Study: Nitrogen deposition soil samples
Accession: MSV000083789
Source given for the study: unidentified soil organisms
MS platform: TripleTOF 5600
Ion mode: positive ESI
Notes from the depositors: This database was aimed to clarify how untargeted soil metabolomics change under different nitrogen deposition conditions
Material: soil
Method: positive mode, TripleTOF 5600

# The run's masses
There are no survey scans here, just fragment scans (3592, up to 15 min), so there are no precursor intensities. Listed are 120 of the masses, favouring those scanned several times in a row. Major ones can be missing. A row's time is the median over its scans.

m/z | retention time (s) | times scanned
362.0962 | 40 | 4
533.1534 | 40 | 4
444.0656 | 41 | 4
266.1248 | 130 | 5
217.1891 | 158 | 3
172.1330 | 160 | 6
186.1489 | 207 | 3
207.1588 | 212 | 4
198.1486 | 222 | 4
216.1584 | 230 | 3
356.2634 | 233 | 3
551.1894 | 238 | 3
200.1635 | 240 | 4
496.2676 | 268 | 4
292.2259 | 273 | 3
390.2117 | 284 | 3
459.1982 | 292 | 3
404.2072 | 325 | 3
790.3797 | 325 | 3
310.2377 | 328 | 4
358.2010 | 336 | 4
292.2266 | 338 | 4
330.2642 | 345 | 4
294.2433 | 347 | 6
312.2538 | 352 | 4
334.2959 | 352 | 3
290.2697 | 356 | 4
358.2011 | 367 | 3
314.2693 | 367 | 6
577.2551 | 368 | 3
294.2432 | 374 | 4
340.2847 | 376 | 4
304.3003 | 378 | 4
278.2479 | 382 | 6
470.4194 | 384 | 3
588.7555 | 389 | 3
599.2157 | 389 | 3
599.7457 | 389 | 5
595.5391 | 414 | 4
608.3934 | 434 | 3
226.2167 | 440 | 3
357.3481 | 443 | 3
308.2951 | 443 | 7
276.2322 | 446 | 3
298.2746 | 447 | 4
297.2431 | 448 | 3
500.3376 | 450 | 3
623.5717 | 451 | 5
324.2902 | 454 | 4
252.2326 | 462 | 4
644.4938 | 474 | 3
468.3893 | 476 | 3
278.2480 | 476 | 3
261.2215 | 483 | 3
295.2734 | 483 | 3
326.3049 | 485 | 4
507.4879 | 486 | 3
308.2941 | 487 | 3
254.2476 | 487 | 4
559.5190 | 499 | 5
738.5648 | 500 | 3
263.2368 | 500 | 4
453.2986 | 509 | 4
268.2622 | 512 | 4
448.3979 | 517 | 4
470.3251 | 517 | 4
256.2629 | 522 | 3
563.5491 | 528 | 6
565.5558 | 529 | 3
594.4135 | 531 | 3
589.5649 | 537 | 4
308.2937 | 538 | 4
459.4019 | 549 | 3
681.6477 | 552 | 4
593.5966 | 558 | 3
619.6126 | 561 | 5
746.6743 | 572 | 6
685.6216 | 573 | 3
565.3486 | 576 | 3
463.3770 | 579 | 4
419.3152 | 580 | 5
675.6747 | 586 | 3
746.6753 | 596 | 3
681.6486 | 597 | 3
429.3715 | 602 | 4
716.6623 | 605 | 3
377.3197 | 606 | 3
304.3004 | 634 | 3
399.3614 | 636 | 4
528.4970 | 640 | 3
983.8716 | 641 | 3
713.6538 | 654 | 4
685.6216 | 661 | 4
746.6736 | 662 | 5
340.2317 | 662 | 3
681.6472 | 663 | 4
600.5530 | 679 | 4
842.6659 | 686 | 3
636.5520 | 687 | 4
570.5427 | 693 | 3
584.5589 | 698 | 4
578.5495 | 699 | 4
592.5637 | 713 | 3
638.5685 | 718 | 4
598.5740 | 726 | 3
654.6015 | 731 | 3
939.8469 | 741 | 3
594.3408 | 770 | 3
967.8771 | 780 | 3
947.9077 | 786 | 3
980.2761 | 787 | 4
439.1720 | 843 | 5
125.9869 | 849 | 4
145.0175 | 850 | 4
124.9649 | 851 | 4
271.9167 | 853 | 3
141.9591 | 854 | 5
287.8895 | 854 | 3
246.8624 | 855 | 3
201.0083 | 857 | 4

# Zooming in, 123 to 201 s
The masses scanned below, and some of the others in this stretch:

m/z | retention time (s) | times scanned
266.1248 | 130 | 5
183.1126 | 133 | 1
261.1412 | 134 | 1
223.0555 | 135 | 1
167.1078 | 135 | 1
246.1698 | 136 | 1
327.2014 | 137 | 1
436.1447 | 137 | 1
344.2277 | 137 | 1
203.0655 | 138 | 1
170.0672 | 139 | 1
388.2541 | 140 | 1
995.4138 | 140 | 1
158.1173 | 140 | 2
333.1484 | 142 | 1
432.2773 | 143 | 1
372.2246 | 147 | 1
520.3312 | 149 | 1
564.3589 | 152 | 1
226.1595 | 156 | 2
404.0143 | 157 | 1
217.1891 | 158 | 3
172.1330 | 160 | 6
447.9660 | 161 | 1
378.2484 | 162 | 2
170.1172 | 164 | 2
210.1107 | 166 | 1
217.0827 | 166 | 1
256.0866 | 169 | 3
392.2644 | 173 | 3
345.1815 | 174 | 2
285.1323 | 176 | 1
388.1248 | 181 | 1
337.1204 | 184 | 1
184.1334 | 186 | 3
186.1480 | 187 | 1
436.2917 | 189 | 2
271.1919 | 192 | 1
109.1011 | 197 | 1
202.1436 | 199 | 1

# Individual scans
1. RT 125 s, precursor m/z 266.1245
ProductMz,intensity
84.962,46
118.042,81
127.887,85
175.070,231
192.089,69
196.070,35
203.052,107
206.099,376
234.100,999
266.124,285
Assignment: C11H16N5O3+; most likely C11H15N5O3 as [M+H]+. No structure assigned. This scan alone may not settle the call. Confidence 0.78.
Fragment ions: 192.089 C8H10N5O+ loss of C3H6O2 | 234.100 C10H12N5O2+ loss of CH4O | 266.124 precursor

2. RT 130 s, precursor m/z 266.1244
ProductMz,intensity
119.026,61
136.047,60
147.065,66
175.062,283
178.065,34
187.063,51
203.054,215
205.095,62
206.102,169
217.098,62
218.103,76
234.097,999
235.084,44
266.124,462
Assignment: C11H16N5O3+; most likely C11H15N5O3 as [M+H]+. No structure assigned. Confidence 0.84.
Fragment ions: 147.065 C7H7N4+ loss of C4H9NO3 | 175.062 C8H7N4O+ loss of C3H9NO2 | 203.054 C9H7N4O2+ | 218.103 C10H12N5O+ loss of CH4O2 | 234.097 C10H12N5O2+ loss of CH4O | 235.084 C10H11N4O3+ loss of CH5N | 266.124 precursor

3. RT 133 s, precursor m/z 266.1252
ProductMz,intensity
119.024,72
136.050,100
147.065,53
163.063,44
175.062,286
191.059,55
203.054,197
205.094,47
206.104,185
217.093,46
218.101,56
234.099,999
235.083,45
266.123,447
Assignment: C11H16N5O3+; most likely C11H15N5O3 as [M+H]+. No structure assigned. Confidence 0.83.
Fragment ions: 136.050 C6H6N3O+ loss of C5H10N2O2 | 147.065 C7H7N4+ loss of C4H9NO3 | 175.062 C8H7N4O+ loss of C3H9NO2 | 206.104 C9H12N5O+ loss of C2H4O2 | 234.099 C10H12N5O2+ loss of CH4O | 235.083 C10H11N4O3+ loss of CH5N | 266.123 precursor

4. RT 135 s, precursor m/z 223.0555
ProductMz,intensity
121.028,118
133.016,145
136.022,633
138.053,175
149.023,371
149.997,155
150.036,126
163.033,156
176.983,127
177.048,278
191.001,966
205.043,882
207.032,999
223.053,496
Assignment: Formula: undetermined. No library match.

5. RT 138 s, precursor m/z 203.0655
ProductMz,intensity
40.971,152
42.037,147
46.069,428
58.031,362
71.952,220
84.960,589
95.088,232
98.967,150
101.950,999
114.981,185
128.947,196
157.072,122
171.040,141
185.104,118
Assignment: Precursor loses CH4O to 171.040. Formula: undetermined. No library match.

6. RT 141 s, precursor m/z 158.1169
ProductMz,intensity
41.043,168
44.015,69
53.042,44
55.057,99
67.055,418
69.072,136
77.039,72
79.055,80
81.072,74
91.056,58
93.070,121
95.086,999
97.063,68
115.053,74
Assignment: The ion is C8H16NO2+. Confidence 1.00. Class: Oxanes.
Fragment ions: 67.055 C5H7+ loss of C3H9NO2 | 77.039 C6H5+ | 79.055 C6H7+ | 93.070 C7H9+ | 95.086 C7H11+ loss of CH5NO2 | 97.063 C6H9O+ loss of C2H7NO

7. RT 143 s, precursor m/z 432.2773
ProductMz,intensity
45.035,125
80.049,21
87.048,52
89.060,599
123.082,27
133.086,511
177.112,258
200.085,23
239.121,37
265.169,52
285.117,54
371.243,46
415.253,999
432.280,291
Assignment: [M+NH4]+ of C18H38O10, probably Nonaethylene glycol, OCCOCCOCCOCCOCCOCCOCCOCCOCCO. Confidence 0.78.
Candidates for C18H38O10 [M+NH4]+, with the chance of each: Nonaethylene glycol, OCCOCCOCCOCCOCCOCCOCCOCCOCCO, p=78% | none of these, p=22%
Fragment ions: 89.060 C4H9O2+ (*CCOCCO) | 133.086 C6H13O3+ (*CCOCCOCCO) | 177.112 C8H17O4+ (*CCOCCOCCOCCO) | 415.253 C18H39O10+ loss of NH3 | 432.280 precursor

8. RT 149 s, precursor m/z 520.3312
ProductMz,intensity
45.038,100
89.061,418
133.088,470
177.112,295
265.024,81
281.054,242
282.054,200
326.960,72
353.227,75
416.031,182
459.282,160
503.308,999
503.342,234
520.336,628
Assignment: The ion is C22H50NO12+. Confidence 0.99. Class: Organooxygen compounds.
Fragment ions: 89.061 C4H9O2+ | 177.112 C8H17O4+ | 459.282 C20H43O11+ loss of C2H7NO | 503.308 C22H47O12+ loss of NH3 | 520.336 precursor

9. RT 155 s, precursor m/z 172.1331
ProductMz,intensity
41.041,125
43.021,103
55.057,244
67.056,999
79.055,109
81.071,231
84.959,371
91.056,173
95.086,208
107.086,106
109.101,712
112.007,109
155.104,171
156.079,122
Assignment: The ion is C9H18NO2+. Some main peaks are unassigned, so the spectrum may be mixed.

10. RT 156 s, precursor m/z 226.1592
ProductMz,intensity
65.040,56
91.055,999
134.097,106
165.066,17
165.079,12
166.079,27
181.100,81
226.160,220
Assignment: The ion is C16H20N+. Confidence 1.00. Class: Benzene and substituted derivatives.
Fragment ions: 65.040 C5H5+ loss of C11H15N | 91.055 C7H7+ loss of C9H13N | 134.097 C9H12N+ loss of C7H8 | 181.100 C14H13+ loss of C2H7N | 226.160 precursor

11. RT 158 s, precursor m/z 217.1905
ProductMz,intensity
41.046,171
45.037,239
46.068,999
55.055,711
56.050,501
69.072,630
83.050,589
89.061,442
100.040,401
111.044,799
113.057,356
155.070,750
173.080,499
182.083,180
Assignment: Fragments with one fitting formula: 89.061 C4H9O2+, 56.050 C3H6N+, 55.055 C4H7+. Formula: undetermined. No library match.

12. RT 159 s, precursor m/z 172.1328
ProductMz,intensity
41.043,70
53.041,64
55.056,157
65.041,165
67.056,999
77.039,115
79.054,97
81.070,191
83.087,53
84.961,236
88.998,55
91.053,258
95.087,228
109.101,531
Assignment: The ion is C9H18NO2+. This scan alone may not settle the call. Some main peaks are unassigned, so the spectrum may be mixed.

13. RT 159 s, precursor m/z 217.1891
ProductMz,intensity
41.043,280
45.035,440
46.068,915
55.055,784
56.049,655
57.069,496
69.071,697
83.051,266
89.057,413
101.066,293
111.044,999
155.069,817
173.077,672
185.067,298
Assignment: Fragments with one fitting formula: 57.069 C4H9+, 56.049 C3H6N+. Formula: undetermined. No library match.

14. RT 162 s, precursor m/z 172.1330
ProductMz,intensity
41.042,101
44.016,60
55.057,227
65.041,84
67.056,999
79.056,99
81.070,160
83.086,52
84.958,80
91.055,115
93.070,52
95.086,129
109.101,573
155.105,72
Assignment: The ion is C9H18NO2+. Confidence 1.00.
Fragment ions: 67.056 C5H7+ loss of C4H11NO2 | 81.070 C6H9+ loss of C3H9NO2 | 83.086 C6H11+ loss of C3H7NO2 | 91.055 C7H7+ | 93.070 C7H9+ | 95.086 C7H11+ loss of C2H7NO2 | 109.101 C8H13+ loss of CH5NO2

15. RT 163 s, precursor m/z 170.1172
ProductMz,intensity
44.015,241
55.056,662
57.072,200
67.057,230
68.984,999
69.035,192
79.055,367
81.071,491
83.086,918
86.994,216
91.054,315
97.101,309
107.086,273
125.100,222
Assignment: The ion is C9H16NO2+. Confidence 0.93.
Fragment ions: 55.056 C4H7+ loss of C5H9NO2 | 69.035 C4H5O+ loss of C5H11NO | 79.055 C6H7+ loss of C3H9NO2 | 81.071 C6H9+ loss of C3H7NO2 | 83.086 C6H11+ loss of C3H5NO2 | 91.054 C7H7+ | 97.101 C7H13+ loss of C2H3NO2 | 107.086 C8H11+ loss of CH5NO2

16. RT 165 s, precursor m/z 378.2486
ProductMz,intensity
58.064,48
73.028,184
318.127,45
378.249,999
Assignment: Ion formula probably C18H36NO7+. This scan alone may not settle the call. Confidence 0.81.
Fragment ions: 73.028 C3H5O2+ | 378.249 precursor

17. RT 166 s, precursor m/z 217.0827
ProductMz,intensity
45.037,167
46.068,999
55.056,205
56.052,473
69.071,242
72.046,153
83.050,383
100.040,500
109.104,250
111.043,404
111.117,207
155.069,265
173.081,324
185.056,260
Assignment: Ion formula probably C11H14NaO3+. This ion alone may not settle the call. Some main peaks are unassigned, so the spectrum may be mixed.

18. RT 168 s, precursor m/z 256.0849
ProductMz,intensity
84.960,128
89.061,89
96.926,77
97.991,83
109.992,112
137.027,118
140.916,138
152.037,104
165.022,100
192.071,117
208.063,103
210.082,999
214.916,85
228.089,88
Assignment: Probably not a sample metabolite as such: calcium adduct ion, CaC10H18NO4+. Confidence 0.68.

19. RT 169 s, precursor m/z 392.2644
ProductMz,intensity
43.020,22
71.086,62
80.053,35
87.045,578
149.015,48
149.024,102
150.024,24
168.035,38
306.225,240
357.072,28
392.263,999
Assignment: Fragments with one fitting formula: 87.045 C4H7O2+, 71.086 C5H11+. Formula: undetermined. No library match.

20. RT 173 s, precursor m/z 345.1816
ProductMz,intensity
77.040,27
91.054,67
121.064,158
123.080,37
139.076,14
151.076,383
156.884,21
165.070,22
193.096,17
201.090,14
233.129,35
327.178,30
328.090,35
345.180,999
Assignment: C19H25N2O4+; most likely C19H24N2O4 as [M+H]+. No structure assigned. Confidence 0.87.
Fragment ions: 77.040 C6H5+ | 91.054 C7H7+ | 121.064 C8H9O+ | 123.080 C8H11O+ | 151.076 C9H11O2+ loss of C10H14N2O2 | 165.070 C13H9+ loss of C6H16N2O4 | 193.096 C10H13N2O2+ loss of C9H12O2 | 233.129 C13H17N2O2+ loss of C6H8O2 | 345.180 precursor

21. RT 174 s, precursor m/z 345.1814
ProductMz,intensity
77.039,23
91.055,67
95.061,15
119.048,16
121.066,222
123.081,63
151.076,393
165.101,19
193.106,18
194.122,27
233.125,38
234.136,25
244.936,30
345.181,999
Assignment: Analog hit: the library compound | COc1ccc(CNC(=O)c2cccc(N)c2)c(OC)c1 | [M+H]+ | delta +58.0419 | +C3H6O. Formula C19H24N2O4, [M+H]+. The scaffold is a hypothesis.
Fragment ions: 77.039 C6H5+ | 91.055 C7H7+ | 121.066 C8H9O+ | 123.081 C8H11O+ | 151.076 C9H11O2+ loss of C10H14N2O2 | 345.181 precursor

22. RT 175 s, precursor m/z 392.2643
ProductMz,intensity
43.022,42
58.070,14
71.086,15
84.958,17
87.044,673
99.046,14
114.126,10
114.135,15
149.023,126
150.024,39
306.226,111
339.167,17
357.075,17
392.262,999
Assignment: Formula candidates: C19H38NO7+, score 0.54. Under C19H38NO7+: assigned ions: 306.226 C15H32NO5+, 149.023 C8H5O3+, 87.044 C4H7O2+. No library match.

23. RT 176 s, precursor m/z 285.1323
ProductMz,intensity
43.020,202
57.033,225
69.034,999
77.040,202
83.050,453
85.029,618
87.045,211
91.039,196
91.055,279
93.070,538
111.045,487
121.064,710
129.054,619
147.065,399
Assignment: C14H21O6+; most likely C14H20O6 as [M+H]+. No structure assigned. Confidence 0.97.
Candidates for C14H20O6 [M+H]+, with the chance of each: Cc1ccc(C2OCC(O)C(C(O)C(O)CO)O2)cc1, p=11% | Cc1ccc(C2OC(CO)C(O)C(C(O)CO)O2)cc1, p=9% | OCC(O)C1OCc2ccccc2COC1C(O)CO, p=6% | none of these, p=74%
Fragment ions: 57.033 C3H5O+ | 69.034 C4H5O+ | 77.040 C6H5+ | 83.050 C5H7O+ | 85.029 C4H5O2+ | 87.045 C4H7O2+ loss of C10H14O4 | 91.039 C3H7O3+ loss of C11H14O3 | 91.055 C7H7+ loss of C7H14O6 | 93.070 C7H9+ loss of C7H12O6 | 111.045 C6H7O2+ loss of C8H14O4 | 121.064 C8H9O+ loss of C6H12O5 | 129.054 C6H9O3+ loss of C8H12O3 | 147.065 C6H11O4+ loss of C8H10O2

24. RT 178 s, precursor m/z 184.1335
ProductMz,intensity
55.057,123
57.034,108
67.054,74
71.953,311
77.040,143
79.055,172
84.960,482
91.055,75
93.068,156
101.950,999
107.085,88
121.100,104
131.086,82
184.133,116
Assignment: The ion is C10H18NO2+. Some main peaks are unassigned, so the spectrum may be mixed.

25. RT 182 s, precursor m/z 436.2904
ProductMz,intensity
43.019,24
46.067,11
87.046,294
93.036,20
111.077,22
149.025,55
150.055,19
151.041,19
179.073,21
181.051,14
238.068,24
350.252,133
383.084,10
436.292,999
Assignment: Fragments with one fitting formula: 87.046 C4H7O2+, 43.019 C2H3O+. Formula candidates: C21H42NO8+, score 0.35; C25H42NO3S+, score 0.14. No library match.

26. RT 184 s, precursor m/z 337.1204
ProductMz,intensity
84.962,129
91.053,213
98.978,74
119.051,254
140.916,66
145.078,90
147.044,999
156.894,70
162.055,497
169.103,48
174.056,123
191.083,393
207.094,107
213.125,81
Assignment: The ion is C19H17N2O4+. Confidence 0.98.
Fragment ions: 91.053 C7H7+ | 147.044 C9H7O2+ loss of C10H10N2O2 | 162.055 C9H8NO2+ loss of C10H9NO2 | 169.103 C13H13+ loss of C6H4N2O4 | 174.056 C10H8NO2+ loss of C9H9NO2 | 191.083 C10H11N2O2+ loss of C9H6O2

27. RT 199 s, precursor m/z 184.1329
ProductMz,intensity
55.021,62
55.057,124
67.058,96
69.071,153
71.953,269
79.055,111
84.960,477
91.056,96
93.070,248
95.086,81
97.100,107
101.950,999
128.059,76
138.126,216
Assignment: The ion is C10H18NO2+. Some main peaks are unassigned, so the spectrum may be mixed.

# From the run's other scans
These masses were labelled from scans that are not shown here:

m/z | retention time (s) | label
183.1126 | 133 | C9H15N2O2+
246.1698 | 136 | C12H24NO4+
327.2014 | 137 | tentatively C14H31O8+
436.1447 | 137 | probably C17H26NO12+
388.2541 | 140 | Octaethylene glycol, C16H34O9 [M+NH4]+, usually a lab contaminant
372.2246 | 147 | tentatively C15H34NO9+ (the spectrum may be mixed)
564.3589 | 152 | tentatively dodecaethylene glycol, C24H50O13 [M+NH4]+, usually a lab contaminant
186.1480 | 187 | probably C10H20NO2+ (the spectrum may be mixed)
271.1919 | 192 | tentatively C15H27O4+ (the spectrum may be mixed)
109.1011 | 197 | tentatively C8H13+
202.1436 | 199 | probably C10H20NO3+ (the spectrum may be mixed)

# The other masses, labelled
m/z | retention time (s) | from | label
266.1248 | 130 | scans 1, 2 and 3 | probably C11H15N5O3 [M+H]+
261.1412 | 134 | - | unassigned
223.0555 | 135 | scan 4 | unassigned
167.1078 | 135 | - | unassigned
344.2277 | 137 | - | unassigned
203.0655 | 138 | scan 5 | unassigned
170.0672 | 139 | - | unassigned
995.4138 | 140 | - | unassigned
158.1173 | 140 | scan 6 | C8H16NO2+
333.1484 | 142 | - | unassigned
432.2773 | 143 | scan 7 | likely Nonaethylene glycol, C18H38O10 [M+NH4]+, usually a lab contaminant
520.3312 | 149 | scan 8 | C22H50NO12+
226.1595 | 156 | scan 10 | C16H20N+
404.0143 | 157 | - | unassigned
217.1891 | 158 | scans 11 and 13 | unassigned
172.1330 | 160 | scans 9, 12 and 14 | probably C9H18NO2+ (the spectrum may be mixed)
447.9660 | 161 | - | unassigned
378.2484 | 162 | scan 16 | tentatively C18H36NO7+
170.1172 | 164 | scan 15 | C9H16NO2+
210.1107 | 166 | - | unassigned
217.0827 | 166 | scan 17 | tentatively C11H14NaO3+ (the spectrum may be mixed)
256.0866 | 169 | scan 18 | probably a calcium adduct ion
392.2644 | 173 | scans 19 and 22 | unassigned
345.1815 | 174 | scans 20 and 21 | probably C19H24N2O4 [M+H]+
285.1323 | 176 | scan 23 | probably C14H20O6 [M+H]+
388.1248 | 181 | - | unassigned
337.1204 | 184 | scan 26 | C19H17N2O4+
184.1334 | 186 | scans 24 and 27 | probably C10H18NO2+ (the spectrum may be mixed)
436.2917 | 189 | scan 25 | unassigned